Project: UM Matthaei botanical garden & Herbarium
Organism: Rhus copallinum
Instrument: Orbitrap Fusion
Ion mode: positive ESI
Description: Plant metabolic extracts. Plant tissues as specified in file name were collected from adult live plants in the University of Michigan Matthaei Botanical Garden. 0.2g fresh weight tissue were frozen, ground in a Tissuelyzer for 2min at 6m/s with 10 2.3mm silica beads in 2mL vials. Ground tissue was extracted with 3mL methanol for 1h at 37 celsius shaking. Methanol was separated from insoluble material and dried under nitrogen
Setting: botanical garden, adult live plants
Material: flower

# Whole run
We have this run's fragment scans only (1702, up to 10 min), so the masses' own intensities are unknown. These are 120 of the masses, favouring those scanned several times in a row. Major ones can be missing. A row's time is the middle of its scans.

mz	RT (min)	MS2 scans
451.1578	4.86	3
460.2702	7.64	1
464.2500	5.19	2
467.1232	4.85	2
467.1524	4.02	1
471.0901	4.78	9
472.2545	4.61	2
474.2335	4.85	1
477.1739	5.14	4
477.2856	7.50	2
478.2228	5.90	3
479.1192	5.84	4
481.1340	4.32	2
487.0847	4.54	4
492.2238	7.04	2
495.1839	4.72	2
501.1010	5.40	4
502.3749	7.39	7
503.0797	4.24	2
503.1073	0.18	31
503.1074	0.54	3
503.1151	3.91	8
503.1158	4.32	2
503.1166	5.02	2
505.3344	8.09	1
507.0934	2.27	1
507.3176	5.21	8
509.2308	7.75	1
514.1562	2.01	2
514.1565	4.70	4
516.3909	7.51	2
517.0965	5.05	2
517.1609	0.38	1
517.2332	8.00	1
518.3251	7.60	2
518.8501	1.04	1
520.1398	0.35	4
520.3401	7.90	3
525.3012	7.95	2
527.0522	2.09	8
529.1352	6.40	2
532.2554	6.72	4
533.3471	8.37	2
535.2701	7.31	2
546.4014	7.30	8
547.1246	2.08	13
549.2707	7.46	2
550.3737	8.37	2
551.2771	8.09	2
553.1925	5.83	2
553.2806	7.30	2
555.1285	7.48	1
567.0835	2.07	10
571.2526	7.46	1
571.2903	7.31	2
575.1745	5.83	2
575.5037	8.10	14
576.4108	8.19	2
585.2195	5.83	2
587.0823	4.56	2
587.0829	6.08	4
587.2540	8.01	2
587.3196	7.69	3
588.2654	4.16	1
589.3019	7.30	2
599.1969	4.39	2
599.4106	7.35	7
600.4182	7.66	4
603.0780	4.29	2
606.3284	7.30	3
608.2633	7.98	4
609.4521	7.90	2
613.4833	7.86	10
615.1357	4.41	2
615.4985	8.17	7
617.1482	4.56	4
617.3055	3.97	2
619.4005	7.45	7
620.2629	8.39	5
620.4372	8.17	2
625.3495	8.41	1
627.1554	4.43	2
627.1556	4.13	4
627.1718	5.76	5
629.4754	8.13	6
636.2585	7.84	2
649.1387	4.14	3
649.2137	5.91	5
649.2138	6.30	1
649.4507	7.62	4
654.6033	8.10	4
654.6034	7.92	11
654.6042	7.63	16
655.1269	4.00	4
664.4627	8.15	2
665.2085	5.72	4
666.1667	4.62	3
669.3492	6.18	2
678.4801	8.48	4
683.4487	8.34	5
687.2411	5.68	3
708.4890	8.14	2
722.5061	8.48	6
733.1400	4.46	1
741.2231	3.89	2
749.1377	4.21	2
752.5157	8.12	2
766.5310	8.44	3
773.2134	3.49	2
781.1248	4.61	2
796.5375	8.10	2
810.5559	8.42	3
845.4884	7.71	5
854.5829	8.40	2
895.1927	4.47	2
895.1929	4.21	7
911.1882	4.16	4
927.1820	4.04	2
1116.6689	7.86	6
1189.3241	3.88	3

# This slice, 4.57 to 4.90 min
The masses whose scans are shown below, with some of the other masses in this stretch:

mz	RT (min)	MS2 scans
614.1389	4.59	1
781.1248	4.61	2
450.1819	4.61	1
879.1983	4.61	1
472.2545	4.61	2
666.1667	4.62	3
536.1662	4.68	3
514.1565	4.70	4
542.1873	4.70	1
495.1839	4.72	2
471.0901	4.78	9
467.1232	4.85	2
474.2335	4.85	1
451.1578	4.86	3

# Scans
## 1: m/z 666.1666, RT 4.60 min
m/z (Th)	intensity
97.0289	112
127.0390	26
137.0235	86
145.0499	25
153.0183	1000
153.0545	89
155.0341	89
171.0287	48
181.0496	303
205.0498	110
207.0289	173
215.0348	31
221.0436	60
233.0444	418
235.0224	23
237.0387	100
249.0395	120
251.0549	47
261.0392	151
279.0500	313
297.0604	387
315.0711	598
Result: Likely formula C29H28O17 ([M+NH4]+, ion C29H32NO17+). (p = 0.99).
Peak formulas, by exact mass: 315.0711 = C13H15O9+; 297.0604 = C13H13O8+; 279.0500 = C13H11O7+; 261.0392 = C13H9O6+; 251.0549 = C12H11O6+; 249.0395 = C12H9O6+; 237.0387 = C11H9O6+; 233.0444 = C12H9O5+; 221.0436 = C11H9O5+; 207.0289 = C10H7O5+; 205.0498 = C11H9O4+; 181.0496 = C9H9O4+; 171.0287 = C7H7O5+; 155.0341 = C7H7O4+; 153.0545 = C8H9O3+; 153.0183 = C7H5O4+; 137.0235 = C7H5O3+; 97.0289 = C5H5O2+

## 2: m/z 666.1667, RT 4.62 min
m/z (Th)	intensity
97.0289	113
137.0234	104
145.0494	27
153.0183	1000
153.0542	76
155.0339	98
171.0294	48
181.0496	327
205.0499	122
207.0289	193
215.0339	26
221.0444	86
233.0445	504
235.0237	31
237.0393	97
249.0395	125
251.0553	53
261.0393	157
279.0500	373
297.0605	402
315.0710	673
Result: Likely formula C29H28O17 ([M+NH4]+, ion C29H32NO17+). (p = 0.99).
Peak formulas, by exact mass: 315.0710 = C13H15O9+; 297.0605 = C13H13O8+; 279.0500 = C13H11O7+; 261.0393 = C13H9O6+; 251.0553 = C12H11O6+; 249.0395 = C12H9O6+; 237.0393 = C11H9O6+; 233.0445 = C12H9O5+; 221.0444 = C11H9O5+; 207.0289 = C10H7O5+; 205.0499 = C11H9O4+; 181.0496 = C9H9O4+; 171.0294 = C7H7O5+; 155.0339 = C7H7O4+; 153.0542 = C8H9O3+; 153.0183 = C7H5O4+; 137.0234 = C7H5O3+; 97.0289 = C5H5O2+

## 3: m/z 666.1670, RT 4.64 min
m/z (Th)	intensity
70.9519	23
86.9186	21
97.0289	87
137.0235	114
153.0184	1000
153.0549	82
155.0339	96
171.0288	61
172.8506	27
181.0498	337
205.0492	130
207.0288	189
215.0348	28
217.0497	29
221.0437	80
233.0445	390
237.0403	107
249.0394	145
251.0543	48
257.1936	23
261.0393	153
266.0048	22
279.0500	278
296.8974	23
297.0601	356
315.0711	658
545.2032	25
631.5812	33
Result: Likely formula C29H28O17 ([M+NH4]+, ion C29H32NO17+). (p = 0.99).
Peak formulas, by exact mass: 315.0711 = C13H15O9+; 297.0601 = C13H13O8+; 279.0500 = C13H11O7+; 261.0393 = C13H9O6+; 251.0543 = C12H11O6+; 249.0394 = C12H9O6+; 237.0403 = C11H9O6+; 233.0445 = C12H9O5+; 221.0437 = C11H9O5+; 207.0288 = C10H7O5+; 205.0492 = C11H9O4+; 181.0498 = C9H9O4+; 171.0288 = C7H7O5+; 155.0339 = C7H7O4+; 153.0549 = C8H9O3+; 153.0184 = C7H5O4+; 137.0235 = C7H5O3+; 97.0289 = C5H5O2+

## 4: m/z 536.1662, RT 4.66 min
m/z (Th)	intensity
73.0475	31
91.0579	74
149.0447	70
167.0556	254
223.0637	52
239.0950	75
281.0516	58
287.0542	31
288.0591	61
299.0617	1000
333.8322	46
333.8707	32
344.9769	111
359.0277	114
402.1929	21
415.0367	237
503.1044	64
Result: Reads as siloxane background ion. (p = 0.95)

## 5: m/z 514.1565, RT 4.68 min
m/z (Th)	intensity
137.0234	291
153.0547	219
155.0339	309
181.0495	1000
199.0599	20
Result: Likely formula C22H24O13 ([M+NH4]+, ion C22H28NO13+). (p = 0.99).
Peak formulas, by exact mass: 181.0495 = C9H9O4+; 155.0339 = C7H7O4+; 153.0547 = C8H9O3+; 137.0234 = C7H5O3+

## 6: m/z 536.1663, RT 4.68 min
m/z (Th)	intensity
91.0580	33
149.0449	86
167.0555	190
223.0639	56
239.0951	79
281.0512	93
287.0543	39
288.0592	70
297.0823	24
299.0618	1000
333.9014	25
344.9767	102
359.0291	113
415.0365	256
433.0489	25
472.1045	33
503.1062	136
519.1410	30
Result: Reads as siloxane background ion. (p = 0.95)

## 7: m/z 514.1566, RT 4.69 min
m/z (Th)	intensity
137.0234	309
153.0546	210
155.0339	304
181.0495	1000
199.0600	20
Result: Likely formula C22H24O13 ([M+NH4]+, ion C22H28NO13+). (p = 0.99).
Peak formulas, by exact mass: 181.0495 = C9H9O4+; 155.0339 = C7H7O4+; 153.0546 = C8H9O3+; 137.0234 = C7H5O3+

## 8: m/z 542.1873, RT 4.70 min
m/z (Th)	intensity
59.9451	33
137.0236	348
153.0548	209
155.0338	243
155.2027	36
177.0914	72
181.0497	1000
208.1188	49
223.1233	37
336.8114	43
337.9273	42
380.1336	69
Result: Tentative composition C24H32NO13+. (p = 0.78).
Peak formulas, by exact mass: 380.1336 = C18H22NO8+; 208.1188 = C8H18NO5+; 181.0497 = C9H9O4+; 177.0914 = C11H13O2+; 155.0338 = C7H7O4+; 153.0548 = C8H9O3+; 137.0236 = C7H5O3+

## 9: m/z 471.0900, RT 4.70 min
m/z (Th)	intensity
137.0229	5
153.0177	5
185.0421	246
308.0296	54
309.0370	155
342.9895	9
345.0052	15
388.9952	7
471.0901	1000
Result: Likely Kaempferol-3-O-glucoside, O=c1c(OC2OC(CO)C(O)C(O)C2O)c(-c2ccc(O)cc2)oc2cc(O)cc(O)c12 or a close isomer (C21H20O11, [M+Na]+). (p = 0.81). Likely class: Flavonoids.
Peak formulas, by exact mass: 471.0901 = C21H20NaO11+ precursor; 309.0370 = C15H10NaO6+; 308.0296 = C15H9NaO6+•; 185.0421 = C6H10NaO5+

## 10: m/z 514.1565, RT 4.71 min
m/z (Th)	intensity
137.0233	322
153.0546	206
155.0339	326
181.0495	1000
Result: Likely formula C22H24O13 ([M+NH4]+, ion C22H28NO13+). (p = 0.99).
Peak formulas, by exact mass: 181.0495 = C9H9O4+; 155.0339 = C7H7O4+; 153.0546 = C8H9O3+; 137.0233 = C7H5O3+

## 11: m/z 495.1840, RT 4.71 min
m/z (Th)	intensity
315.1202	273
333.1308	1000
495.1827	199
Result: The ion is C22H32NaO11+. (p = 0.98).
Peak formulas, by exact mass: 495.1827 = C22H32NaO11+ precursor; 333.1308 = C16H22NaO6+; 315.1202 = C16H20NaO5+

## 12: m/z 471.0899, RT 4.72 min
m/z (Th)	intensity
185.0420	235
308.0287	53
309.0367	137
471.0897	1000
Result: Likely Kaempferol-3-O-glucoside, O=c1c(OC2OC(CO)C(O)C(O)C2O)c(-c2ccc(O)cc2)oc2cc(O)cc(O)c12 or a close isomer (C21H20O11, [M+Na]+). (p = 0.82). Likely class: Flavonoids.
Peak formulas, by exact mass: 471.0897 = C21H20NaO11+ precursor; 309.0367 = C15H10NaO6+; 308.0287 = C15H9NaO6+•; 185.0420 = C6H10NaO5+

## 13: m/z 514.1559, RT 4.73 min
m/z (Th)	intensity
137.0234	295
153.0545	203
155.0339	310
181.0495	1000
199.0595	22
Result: Likely formula C22H24O13 ([M+NH4]+, ion C22H28NO13+). (p = 0.99).
Peak formulas, by exact mass: 181.0495 = C9H9O4+; 155.0339 = C7H7O4+; 153.0545 = C8H9O3+; 137.0234 = C7H5O3+

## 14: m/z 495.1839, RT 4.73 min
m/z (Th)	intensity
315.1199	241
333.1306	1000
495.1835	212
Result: The ion is C22H32NaO11+. (p = 0.98).
Peak formulas, by exact mass: 495.1835 = C22H32NaO11+ precursor; 333.1306 = C16H22NaO6+; 315.1199 = C16H20NaO5+

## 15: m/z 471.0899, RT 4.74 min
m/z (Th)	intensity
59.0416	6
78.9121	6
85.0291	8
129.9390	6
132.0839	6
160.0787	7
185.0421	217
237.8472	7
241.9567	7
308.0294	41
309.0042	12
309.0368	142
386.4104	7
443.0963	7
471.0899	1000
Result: Likely Kaempferol-3-O-glucoside, O=c1c(OC2OC(CO)C(O)C(O)C2O)c(-c2ccc(O)cc2)oc2cc(O)cc(O)c12 or a close isomer (C21H20O11, [M+Na]+). (p = 0.80). Likely class: Flavonoids.
Peak formulas, by exact mass: 471.0899 = C21H20NaO11+ precursor; 309.0368 = C15H10NaO6+; 308.0294 = C15H9NaO6+•; 185.0421 = C6H10NaO5+

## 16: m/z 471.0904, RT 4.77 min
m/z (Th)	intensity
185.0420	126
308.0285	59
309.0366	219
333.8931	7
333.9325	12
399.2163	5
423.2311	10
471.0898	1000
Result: Likely Kaempferol-3-O-glucoside, O=c1c(OC2OC(CO)C(O)C(O)C2O)c(-c2ccc(O)cc2)oc2cc(O)cc(O)c12 or a close isomer (C21H20O11, [M+Na]+). (p = 0.82).
Peak formulas, by exact mass: 471.0898 = C21H20NaO11+ precursor; 309.0366 = C15H10NaO6+; 308.0285 = C15H9NaO6+•; 185.0420 = C6H10NaO5+

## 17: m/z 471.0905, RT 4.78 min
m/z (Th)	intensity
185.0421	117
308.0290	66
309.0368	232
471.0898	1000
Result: Likely Kaempferol-3-O-glucoside, O=c1c(OC2OC(CO)C(O)C(O)C2O)c(-c2ccc(O)cc2)oc2cc(O)cc(O)c12 or a close isomer (C21H20O11, [M+Na]+). (p = 0.82).
Peak formulas, by exact mass: 471.0898 = C21H20NaO11+ precursor; 309.0368 = C15H10NaO6+; 308.0290 = C15H9NaO6+•; 185.0421 = C6H10NaO5+

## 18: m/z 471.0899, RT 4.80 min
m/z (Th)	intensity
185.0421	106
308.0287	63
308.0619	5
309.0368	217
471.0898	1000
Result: Likely Kaempferol-3-O-glucoside, O=c1c(OC2OC(CO)C(O)C(O)C2O)c(-c2ccc(O)cc2)oc2cc(O)cc(O)c12 or a close isomer (C21H20O11, [M+Na]+). (p = 0.82). Likely class: Flavonoids.
Peak formulas, by exact mass: 471.0898 = C21H20NaO11+ precursor; 309.0368 = C15H10NaO6+; 308.0287 = C15H9NaO6+•; 185.0421 = C6H10NaO5+

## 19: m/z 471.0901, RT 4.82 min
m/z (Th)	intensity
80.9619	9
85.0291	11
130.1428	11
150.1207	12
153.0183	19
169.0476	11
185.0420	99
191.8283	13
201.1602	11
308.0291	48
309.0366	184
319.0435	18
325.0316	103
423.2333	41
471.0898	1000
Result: Likely formula C21H20O11 ([M+Na]+, ion C21H20NaO11+). (p = 0.97). Likely class: Flavonoids.
Peak formulas, by exact mass: 471.0898 = C21H20NaO11+ precursor; 325.0316 = C15H10NaO7+; 309.0366 = C15H10NaO6+; 308.0291 = C15H9NaO6+•; 185.0420 = C6H10NaO5+; 169.0476 = C6H10NaO4+; 153.0183 = C7H5O4+; 85.0291 = C4H5O2+
Structure candidates for C21H20O11 [M+Na]+, most likely first: Kaempferol-3-O-glucoside, O=c1c(OC2OC(CO)C(O)C(O)C2O)c(-c2ccc(O)cc2)oc2cc(O)cc(O)c12: 0.11; quercitrin, CC1OC(Oc2c(-c3ccc(O)c(O)c3)oc3cc(O)cc(O)c3c2=O)C(O)C(O)C1O: 0.04; other: 0.85

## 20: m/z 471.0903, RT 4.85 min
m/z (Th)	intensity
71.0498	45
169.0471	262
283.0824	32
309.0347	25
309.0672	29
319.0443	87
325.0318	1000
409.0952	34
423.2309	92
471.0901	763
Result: [M+Na]+ of C21H20O11; a weak lead is quercitrin, CC1OC(Oc2c(-c3ccc(O)c(O)c3)oc3cc(O)cc(O)c3c2=O)C(O)C(O)C1O or something close to it. (p = 0.60). Likely class: Flavonoids.
Peak formulas, by exact mass: 471.0901 = C21H20NaO11+ precursor; 325.0318 = C15H10NaO7+; 169.0471 = C6H10NaO4+; 71.0498 = C4H7O+

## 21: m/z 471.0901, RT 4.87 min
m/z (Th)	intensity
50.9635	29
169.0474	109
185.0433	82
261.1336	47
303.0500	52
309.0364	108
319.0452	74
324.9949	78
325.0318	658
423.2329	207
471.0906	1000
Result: [M+Na]+ of C21H20O11; a weak lead is quercitrin, CC1OC(Oc2c(-c3ccc(O)c(O)c3)oc3cc(O)cc(O)c3c2=O)C(O)C(O)C1O or something close to it. (p = 0.61). Likely class: Flavonoids.
Peak formulas, by exact mass: 471.0906 = C21H20NaO11+ precursor; 325.0318 = C15H10NaO7+; 319.0452 = C15H11O8+; 309.0364 = C15H10NaO6+; 303.0500 = C15H11O7+; 169.0474 = C6H10NaO4+

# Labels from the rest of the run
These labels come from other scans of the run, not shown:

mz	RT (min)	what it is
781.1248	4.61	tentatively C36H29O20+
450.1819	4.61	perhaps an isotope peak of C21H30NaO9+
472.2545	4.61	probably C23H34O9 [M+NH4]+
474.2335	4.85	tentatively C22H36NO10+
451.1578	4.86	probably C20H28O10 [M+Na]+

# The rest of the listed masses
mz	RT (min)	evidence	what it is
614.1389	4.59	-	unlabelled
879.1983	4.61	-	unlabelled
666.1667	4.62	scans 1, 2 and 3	probably C29H28O17 [M+NH4]+
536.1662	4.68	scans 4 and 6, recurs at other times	probably a siloxane background ion (perhaps background, or a peak's tail)
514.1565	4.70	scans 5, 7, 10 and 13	probably C22H24O13 [M+NH4]+
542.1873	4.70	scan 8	tentatively C24H32NO13+
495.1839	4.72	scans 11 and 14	C22H32NaO11+
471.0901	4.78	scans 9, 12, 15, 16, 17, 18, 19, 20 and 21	likely Kaempferol-3-O-glucoside or an isomer, C21H20O11 [M+Na]+
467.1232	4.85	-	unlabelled